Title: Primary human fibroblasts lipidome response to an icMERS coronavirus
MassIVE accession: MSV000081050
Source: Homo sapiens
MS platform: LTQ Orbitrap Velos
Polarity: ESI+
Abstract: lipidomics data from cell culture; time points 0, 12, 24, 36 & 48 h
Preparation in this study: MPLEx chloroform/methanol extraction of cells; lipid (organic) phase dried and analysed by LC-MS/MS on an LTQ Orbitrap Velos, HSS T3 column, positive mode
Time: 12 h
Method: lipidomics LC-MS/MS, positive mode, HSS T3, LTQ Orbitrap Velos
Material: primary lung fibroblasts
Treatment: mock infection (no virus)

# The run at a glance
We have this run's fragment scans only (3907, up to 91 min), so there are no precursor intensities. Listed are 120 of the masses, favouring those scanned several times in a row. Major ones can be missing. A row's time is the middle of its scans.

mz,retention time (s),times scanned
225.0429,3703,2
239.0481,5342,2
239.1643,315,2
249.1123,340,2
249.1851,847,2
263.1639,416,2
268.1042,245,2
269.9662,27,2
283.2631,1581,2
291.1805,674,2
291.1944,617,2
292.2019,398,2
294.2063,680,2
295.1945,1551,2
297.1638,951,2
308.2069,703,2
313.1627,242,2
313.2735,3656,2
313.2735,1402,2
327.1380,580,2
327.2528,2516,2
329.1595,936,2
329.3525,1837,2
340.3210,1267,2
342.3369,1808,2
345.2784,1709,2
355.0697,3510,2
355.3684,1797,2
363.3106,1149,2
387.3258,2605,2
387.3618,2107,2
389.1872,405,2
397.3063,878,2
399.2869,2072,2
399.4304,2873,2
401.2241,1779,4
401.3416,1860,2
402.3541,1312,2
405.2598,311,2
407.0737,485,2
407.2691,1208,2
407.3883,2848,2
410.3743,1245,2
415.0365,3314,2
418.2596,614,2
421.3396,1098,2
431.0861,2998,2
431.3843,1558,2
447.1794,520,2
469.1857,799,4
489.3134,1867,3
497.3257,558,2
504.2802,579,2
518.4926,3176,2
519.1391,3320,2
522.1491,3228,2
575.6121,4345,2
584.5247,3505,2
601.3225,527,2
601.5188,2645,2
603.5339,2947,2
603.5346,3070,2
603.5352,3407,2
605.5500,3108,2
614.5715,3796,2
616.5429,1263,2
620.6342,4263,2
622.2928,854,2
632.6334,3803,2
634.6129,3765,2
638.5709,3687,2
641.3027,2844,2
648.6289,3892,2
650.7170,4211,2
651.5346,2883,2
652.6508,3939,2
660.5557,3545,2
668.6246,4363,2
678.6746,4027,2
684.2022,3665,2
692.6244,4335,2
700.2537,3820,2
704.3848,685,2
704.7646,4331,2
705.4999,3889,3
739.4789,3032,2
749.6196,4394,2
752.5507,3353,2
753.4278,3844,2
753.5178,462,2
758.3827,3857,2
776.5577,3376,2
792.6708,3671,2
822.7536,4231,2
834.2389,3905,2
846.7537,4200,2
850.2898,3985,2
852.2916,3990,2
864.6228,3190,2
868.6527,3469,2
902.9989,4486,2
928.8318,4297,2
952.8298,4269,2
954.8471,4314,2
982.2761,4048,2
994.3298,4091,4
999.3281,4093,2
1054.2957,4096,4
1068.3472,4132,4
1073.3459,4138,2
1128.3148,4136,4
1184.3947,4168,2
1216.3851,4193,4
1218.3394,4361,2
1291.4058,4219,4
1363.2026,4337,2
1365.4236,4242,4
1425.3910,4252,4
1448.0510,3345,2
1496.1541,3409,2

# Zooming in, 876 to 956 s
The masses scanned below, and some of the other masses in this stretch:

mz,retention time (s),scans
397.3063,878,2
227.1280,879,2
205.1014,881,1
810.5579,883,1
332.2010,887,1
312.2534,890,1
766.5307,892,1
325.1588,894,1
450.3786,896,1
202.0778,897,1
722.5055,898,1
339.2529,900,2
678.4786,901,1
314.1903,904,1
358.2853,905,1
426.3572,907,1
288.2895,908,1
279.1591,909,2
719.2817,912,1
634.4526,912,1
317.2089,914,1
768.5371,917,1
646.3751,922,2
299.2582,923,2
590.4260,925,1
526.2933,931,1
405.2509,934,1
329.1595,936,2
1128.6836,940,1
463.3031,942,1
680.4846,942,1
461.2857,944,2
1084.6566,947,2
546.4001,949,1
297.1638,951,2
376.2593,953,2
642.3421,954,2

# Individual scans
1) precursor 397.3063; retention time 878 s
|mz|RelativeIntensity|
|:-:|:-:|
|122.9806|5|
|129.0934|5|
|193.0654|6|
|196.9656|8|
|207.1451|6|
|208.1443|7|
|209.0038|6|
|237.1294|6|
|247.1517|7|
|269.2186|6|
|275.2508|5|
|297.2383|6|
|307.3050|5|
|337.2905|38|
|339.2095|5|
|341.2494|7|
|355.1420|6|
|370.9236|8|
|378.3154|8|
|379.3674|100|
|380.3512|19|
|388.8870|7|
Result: Ion formula probably C22H41N2O4+. A better scan would help confirm this. Much of the strong signal is not assigned to this ion.

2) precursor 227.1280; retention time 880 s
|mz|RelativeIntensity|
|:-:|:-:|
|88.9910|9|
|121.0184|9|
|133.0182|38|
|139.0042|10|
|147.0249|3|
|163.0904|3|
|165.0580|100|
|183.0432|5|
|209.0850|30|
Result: Ion formula C12H19O4+; adduct and structure open. A better scan would help confirm this. Much of the strong signal is not assigned to this ion.

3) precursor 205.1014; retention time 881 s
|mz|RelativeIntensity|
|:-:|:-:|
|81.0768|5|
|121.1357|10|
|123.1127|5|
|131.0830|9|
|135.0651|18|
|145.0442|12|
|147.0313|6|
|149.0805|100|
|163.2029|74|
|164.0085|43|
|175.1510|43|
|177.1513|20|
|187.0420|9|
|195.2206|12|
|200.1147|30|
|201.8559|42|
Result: Ion formula probably C16H13+. Possibly formed in the source. Much of the strong signal is not assigned to this ion.

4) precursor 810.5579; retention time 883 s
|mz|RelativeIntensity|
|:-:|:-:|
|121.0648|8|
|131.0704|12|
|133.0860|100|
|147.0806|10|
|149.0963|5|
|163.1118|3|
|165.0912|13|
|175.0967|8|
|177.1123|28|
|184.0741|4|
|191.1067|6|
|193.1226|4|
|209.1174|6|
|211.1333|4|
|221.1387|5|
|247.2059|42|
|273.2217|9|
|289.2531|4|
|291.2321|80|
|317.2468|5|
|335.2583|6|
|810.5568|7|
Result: Tentatively CCCCCCCCCc1ccc(OCCOCCOCCOCCOCCOCCOCCOCCOCCOCCOCCOCCOCCO)cc1 or a related isomer (C41H76O14, [M+NH4]+). Class: Phenol ethers.
Assigned peaks: 121.0648 C8H9O+; 131.0704 C6H11O3+; 133.0860 C6H13O3+; 147.0806 C10H11O+; 149.0963 C10H13O+; 165.0912 C10H13O2+; 175.0967 C8H15O4+; 177.1123 C8H17O4+; 191.1067 C12H15O2+; 209.1174 C12H17O3+; 221.1387 C10H21O5+; 247.2059 C17H27O+; 273.2217 C19H29O+; 289.2531 C20H33O+; 291.2321 C19H31O2+; 317.2468 C21H33O2+; 335.2583 C21H35O3+; 810.5568 C41H80NO14+ (precursor)
Possible structures for C41H76O14 [M+NH4]+ (probability): CCCCCCCCCc1ccc(OCCOCCOCCOCCOCCOCCOCCOCCOCCOCCOCCOCCOCCO)cc1: 0.38; CCC(C)CCC(CC)c1ccc(OCCOCCOCCOCCOCCOCCOCCOCCOCCOCCOCCOCCOCCO)cc1: 0.06; CCCCCCC(C)(C)c1ccc(OCCOCCOCCOCCOCCOCCOCCOCCOCCOCCOCCOCCOCCO)cc1: 0.05; CCCCCC(C)(CC)c1ccc(OCCOCCOCCOCCOCCOCCOCCOCCOCCOCCOCCOCCOCCO)cc1: 0.04; other: 0.47

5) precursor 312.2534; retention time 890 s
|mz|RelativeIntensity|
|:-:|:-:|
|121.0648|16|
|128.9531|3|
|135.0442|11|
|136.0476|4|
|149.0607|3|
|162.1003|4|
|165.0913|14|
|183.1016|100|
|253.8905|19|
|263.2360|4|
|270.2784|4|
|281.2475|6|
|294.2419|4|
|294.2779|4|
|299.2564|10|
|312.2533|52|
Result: Ion formula probably C18H34NO3+.
Assigned peaks: 121.0648 C8H9O+; 135.0442 C8H7O2+; 165.0913 C10H13O2+; 183.1016 C10H15O3+ loss of C8H19N; 294.2419 C18H32NO2+ loss of H2O; 312.2533 C18H34NO3+ (precursor)
Possible structures for C18H30O3 [M+NH4]+ (probability): NP-40, CC(C)(C)CC(C)(C)c1ccc(OCCOCCO)cc1: 0.44; other: 0.56

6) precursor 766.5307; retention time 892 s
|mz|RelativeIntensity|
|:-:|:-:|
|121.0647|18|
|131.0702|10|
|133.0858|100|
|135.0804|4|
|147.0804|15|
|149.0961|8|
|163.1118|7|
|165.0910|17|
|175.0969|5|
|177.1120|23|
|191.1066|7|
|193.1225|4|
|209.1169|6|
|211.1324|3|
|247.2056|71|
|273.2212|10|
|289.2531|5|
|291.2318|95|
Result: Tentatively CCCCCCCCCc1ccc(OCCOCCOCCOCCOCCOCCOCCOCCOCCOCCOCCOCCO)cc1 or a related isomer (C39H72O13, [M+NH4]+).
Assigned peaks: 121.0647 C8H9O+; 131.0702 C6H11O3+; 133.0858 C6H13O3+; 147.0804 C10H11O+; 149.0961 C10H13O+; 163.1118 C11H15O+; 165.0910 C10H13O2+; 175.0969 C8H15O4+; 177.1120 C8H17O4+; 191.1066 C12H15O2+; 209.1169 C12H17O3+; 247.2056 C17H27O+; 273.2212 C19H29O+; 289.2531 C20H33O+; 291.2318 C19H31O2+
Possible structures for C39H72O13 [M+NH4]+ (probability): CCCCCCCCCc1ccc(OCCOCCOCCOCCOCCOCCOCCOCCOCCOCCOCCOCCO)cc1: 0.36; CCC(C)CCC(CC)c1ccc(OCCOCCOCCOCCOCCOCCOCCOCCOCCOCCOCCOCCO)cc1: 0.04; CCCCCCC(C)(C)c1ccc(OCCOCCOCCOCCOCCOCCOCCOCCOCCOCCOCCOCCO)cc1: 0.03; other: 0.57

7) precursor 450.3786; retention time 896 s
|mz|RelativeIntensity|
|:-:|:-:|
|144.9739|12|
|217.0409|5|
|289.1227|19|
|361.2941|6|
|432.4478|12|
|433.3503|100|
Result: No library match. Formula candidates: C24H52NO6+, score 0.82. The first would be C24H48O6 as [M+NH4]+. If C24H52NO6+: fragment formulas: 433.3503 C24H49O6+, 361.2941 C20H41O5+.

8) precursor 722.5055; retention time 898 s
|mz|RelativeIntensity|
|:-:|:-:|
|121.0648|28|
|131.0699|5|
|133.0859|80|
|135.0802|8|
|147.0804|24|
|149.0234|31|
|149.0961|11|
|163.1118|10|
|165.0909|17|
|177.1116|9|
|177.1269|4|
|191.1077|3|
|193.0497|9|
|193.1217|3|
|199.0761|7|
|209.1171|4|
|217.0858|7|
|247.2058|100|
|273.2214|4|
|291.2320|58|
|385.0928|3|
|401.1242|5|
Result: Tentatively CCCCCCCCCc1ccc(OCCOCCOCCOCCOCCOCCOCCOCCOCCOCCOCCO)cc1 or a related isomer (C37H68O12, [M+NH4]+). Class: Phenol ethers.
Assigned peaks: 121.0648 C8H9O+; 131.0699 C6H11O3+; 133.0859 C6H13O3+; 135.0802 C9H11O+; 147.0804 C10H11O+; 149.0234 C8H5O3+; 149.0961 C10H13O+; 163.1118 C11H15O+; 165.0909 C10H13O2+; 177.1116 C8H17O4+; 193.0497 C10H9O4+; 199.0761 C13H11O2+; 217.0858 C13H13O3+; 247.2058 C17H27O+; 291.2320 C19H31O2+
Possible structures for C37H68O12 [M+NH4]+ (probability): CCCCCCCCCc1ccc(OCCOCCOCCOCCOCCOCCOCCOCCOCCOCCOCCO)cc1: 0.39; CCCCCCC(C)(C)c1ccc(OCCOCCOCCOCCOCCOCCOCCOCCOCCOCCOCCO)cc1: 0.05; CCC(C)CCC(CC)c1ccc(OCCOCCOCCOCCOCCOCCOCCOCCOCCOCCOCCO)cc1: 0.05; CCCCCC(C)(CC)c1ccc(OCCOCCOCCOCCOCCOCCOCCOCCOCCOCCOCCO)cc1: 0.04; other: 0.47

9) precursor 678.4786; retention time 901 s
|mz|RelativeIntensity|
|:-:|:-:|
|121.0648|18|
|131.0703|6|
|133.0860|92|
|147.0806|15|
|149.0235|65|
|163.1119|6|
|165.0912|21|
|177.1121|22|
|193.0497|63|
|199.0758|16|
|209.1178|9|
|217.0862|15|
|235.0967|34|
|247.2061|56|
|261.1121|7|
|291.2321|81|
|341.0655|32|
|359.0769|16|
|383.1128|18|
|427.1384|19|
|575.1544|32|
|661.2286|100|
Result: Ion formula C35H68NO11+; adduct and structure open.
Assigned peaks: 121.0648 C8H9O+; 131.0703 C6H11O3+; 133.0860 C6H13O3+; 147.0806 C10H11O+; 149.0235 C8H5O3+; 163.1119 C11H15O+; 165.0912 C10H13O2+; 177.1121 C8H17O4+; 193.0497 C10H9O4+; 199.0758 C13H11O2+; 209.1178 C12H17O3+; 217.0862 C13H13O3+; 235.0967 C13H15O4+; 247.2061 C17H27O+; 261.1121 C15H17O4+; 291.2321 C19H31O2+

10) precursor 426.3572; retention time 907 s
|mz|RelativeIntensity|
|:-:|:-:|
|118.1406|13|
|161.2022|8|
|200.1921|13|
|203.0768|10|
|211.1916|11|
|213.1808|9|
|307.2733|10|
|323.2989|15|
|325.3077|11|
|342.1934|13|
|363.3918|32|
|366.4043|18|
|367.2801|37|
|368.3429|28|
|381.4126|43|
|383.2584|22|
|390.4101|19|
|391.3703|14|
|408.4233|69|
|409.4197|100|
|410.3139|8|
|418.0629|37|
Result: Ion formula probably C25H48NO4+. Much of the strong signal is not assigned to this ion.

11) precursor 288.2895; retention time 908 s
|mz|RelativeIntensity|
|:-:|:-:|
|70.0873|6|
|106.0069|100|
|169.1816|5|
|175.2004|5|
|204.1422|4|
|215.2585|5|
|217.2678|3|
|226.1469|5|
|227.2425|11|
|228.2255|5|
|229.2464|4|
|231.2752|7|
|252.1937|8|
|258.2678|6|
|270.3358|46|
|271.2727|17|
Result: Ion formula probably C17H38NO2+. Much of the strong signal is not assigned to this ion.

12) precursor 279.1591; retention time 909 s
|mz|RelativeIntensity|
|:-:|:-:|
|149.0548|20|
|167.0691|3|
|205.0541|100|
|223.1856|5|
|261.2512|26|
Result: Ion formula C16H23O4+; adduct and structure open. A better scan would help confirm this. Much of the strong signal is not assigned to this ion.

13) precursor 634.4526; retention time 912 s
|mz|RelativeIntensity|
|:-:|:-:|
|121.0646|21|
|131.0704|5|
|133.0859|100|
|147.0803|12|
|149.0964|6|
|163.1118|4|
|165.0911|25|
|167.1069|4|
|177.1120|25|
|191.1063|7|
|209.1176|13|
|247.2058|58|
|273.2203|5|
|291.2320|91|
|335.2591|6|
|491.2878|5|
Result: [M+NH4]+ of C33H60O10; best candidate, uncertain: Nonoxynol-9, CCCCCCCCCc1ccc(OCCOCCOCCOCCOCCOCCOCCOCCOCCO)cc1. Class: Phenol ethers.
Assigned peaks: 121.0646 C8H9O+; 131.0704 C6H11O3+; 133.0859 C6H13O3+; 147.0803 C10H11O+; 149.0964 C10H13O+; 165.0911 C10H13O2+; 177.1120 C8H17O4+; 191.1063 C12H15O2+; 209.1176 C12H17O3+; 247.2058 C17H27O+; 273.2203 C19H29O+; 291.2320 C19H31O2+; 335.2591 C21H35O3+
Possible structures for C33H60O10 [M+NH4]+ (probability): Nonoxynol-9, CCCCCCCCCc1ccc(OCCOCCOCCOCCOCCOCCOCCOCCOCCO)cc1: 0.52; CCC(C)CCC(CC)c1ccc(OCCOCCOCCOCCOCCOCCOCCOCCOCCO)cc1: 0.07; CCC(C)CC(C)(CC)c1ccc(OCCOCCOCCOCCOCCOCCOCCOCCOCCO)cc1: 0.06; CCCCCCC(C)(C)c1ccc(OCCOCCOCCOCCOCCOCCOCCOCCOCCO)cc1: 0.05; other: 0.30

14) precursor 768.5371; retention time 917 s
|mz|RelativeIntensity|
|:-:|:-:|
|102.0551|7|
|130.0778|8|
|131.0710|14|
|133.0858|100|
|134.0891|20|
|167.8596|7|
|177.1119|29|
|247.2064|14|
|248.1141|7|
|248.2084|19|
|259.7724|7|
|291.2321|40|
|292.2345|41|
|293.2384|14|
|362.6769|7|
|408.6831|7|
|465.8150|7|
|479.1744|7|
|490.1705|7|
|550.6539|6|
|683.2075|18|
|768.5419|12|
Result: Ion formula probably C39H76NO13+. What was isolated is the M+2 isotope of that ion.

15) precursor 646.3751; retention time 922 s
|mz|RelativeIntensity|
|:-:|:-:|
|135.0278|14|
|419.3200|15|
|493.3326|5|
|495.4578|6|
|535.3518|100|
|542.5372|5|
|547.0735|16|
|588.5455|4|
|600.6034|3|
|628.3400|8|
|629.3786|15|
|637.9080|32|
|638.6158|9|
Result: Ion formula C39H52NO7+; adduct and structure open. A better scan would help confirm this.

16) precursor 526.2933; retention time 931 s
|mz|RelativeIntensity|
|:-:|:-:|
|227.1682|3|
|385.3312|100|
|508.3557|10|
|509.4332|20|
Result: Ion formula probably C27H45NO7P+. A better scan would help confirm this.

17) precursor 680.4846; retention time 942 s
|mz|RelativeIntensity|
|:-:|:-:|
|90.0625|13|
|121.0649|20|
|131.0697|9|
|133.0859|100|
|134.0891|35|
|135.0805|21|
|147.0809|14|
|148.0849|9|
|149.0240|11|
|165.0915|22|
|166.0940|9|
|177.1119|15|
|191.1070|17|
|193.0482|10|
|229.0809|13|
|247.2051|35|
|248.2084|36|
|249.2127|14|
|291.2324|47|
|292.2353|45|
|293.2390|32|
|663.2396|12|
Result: Ion formula probably C35H68NO11+. What was isolated is the M+2 isotope of that ion.

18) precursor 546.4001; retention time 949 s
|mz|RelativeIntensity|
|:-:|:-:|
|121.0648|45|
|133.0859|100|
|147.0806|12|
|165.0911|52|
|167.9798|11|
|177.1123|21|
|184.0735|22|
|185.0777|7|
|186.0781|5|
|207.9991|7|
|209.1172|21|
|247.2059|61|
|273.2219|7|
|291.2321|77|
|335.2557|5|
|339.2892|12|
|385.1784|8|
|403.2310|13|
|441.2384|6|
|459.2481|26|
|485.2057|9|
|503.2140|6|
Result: Tentatively CCCCCCCCCc1ccc(OCCOCCOCCOCCOCCOCCOCCO)cc1 or a related isomer (C29H52O8, [M+NH4]+).
Assigned peaks: 121.0648 C8H9O+; 147.0806 C10H11O+; 165.0911 C10H13O2+; 209.1172 C12H17O3+; 247.2059 C17H27O+; 273.2219 C19H29O+; 291.2321 C19H31O2+; 339.2892 C21H39O3+; 403.2310 C20H35O8+ loss of C9H21N
Possible structures for C29H52O8 [M+NH4]+ (probability): CCCCCCCCCc1ccc(OCCOCCOCCOCCOCCOCCOCCO)cc1: 0.21; CCCCCCC(C)(C)c1ccc(OCCOCCOCCOCCOCCOCCOCCO)cc1: 0.17; other: 0.62

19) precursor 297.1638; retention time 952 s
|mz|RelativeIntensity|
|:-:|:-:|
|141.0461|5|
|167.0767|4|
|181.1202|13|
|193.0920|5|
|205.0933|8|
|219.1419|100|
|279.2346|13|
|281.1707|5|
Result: Ion formula C23H21+; adduct and structure open. A better scan would help confirm this. Much of the strong signal is not assigned to this ion.

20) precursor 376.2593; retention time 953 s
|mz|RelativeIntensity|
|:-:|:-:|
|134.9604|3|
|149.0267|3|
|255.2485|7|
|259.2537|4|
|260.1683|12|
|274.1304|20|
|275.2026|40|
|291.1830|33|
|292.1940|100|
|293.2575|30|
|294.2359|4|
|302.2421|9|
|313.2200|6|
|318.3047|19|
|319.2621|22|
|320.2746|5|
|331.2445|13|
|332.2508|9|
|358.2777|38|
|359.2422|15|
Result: Likely formula C21H33N3O3 ([M+H]+, ion C21H34N3O3+). A better scan would help confirm this.
Assigned peaks: 274.1304 C15H18N2O3+•; 291.1830 C17H25NO3+•; 292.1940 C20H24N2+•; 293.2575 C18H33N2O+ loss of C3HNO2; 319.2621 C19H33N3O+•
Possible structures for C21H33N3O3 [M+H]+ (probability): CC(C)(C)C(=O)Nc1cc(NC(=O)C(C)(C)C)cc(NC(=O)C(C)(C)C)c1: 0.43; CC(C)(C)C(=O)Nc1ccc(NC(=O)C(C)(C)C)c(NC(=O)C(C)(C)C)c1: 0.05; CCC1C=CCCC2(CC3CCC4CC5(NC(=N2)N34)OC(C)CCC5O)O1: 0.03; other: 0.49

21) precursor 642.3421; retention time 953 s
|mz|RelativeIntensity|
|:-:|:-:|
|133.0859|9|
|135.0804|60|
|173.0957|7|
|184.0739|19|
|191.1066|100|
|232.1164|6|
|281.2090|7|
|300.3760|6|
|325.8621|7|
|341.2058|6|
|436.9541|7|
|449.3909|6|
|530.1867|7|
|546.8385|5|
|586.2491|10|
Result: Ion formula probably C39H48NO7+.
Assigned peaks: 135.0804 C9H11O+; 173.0957 C12H13O+; 191.1066 C12H15O2+

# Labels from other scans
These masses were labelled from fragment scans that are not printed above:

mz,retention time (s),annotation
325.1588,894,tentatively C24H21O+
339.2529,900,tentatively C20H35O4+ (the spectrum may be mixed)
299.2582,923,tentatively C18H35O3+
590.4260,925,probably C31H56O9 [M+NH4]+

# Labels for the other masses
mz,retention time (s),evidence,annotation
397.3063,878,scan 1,tentatively C22H41N2O4+ (the spectrum may be mixed)
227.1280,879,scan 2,probably C12H19O4+ (the spectrum may be mixed)
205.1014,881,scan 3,tentatively C16H13+ (the spectrum may be mixed)
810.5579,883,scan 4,"tentatively CCCCCCCCCc1ccc(OCCOCCOCCOCCOCCOCCOCCOCCOCCOCCOCCOCCOCCO)cc1 or an isomer, C41H76O14 [M+NH4]+, usually a lab contaminant"
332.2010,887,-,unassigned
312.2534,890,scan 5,tentatively C18H34NO3+
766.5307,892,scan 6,"tentatively CCCCCCCCCc1ccc(OCCOCCOCCOCCOCCOCCOCCOCCOCCOCCOCCOCCO)cc1 or an isomer, C39H72O13 [M+NH4]+, usually a lab contaminant"
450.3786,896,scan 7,unassigned
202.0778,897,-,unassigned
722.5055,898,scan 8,"tentatively CCCCCCCCCc1ccc(OCCOCCOCCOCCOCCOCCOCCOCCOCCOCCOCCO)cc1 or an isomer, C37H68O12 [M+NH4]+, usually a lab contaminant"
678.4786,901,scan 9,C35H68NO11+
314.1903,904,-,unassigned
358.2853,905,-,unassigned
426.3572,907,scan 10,tentatively C25H48NO4+ (the spectrum may be mixed)
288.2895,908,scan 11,tentatively C17H38NO2+ (the spectrum may be mixed)
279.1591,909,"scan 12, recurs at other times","probably C16H23O4+ (the spectrum may be mixed) (perhaps background, or a peak's tail)"
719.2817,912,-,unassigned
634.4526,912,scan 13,"tentatively Nonoxynol-9, C33H60O10 [M+NH4]+, usually a lab contaminant"
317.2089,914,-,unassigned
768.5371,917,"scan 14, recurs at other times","perhaps an isotope peak of C39H76NO13+ (perhaps background, or a peak's tail)"
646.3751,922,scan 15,probably C39H52NO7+
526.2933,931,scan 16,tentatively C27H45NO7P+
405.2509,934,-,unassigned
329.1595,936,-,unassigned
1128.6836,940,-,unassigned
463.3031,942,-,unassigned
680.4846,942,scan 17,perhaps an isotope peak of C35H68NO11+
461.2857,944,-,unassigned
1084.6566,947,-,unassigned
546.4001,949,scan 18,"tentatively CCCCCCCCCc1ccc(OCCOCCOCCOCCOCCOCCOCCO)cc1 or an isomer, C29H52O8 [M+NH4]+, usually a lab contaminant"
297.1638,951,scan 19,probably C23H21+ (the spectrum may be mixed)
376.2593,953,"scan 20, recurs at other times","probably C21H33N3O3 [M+H]+ (perhaps background, or a peak's tail)"
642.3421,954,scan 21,tentatively C39H48NO7+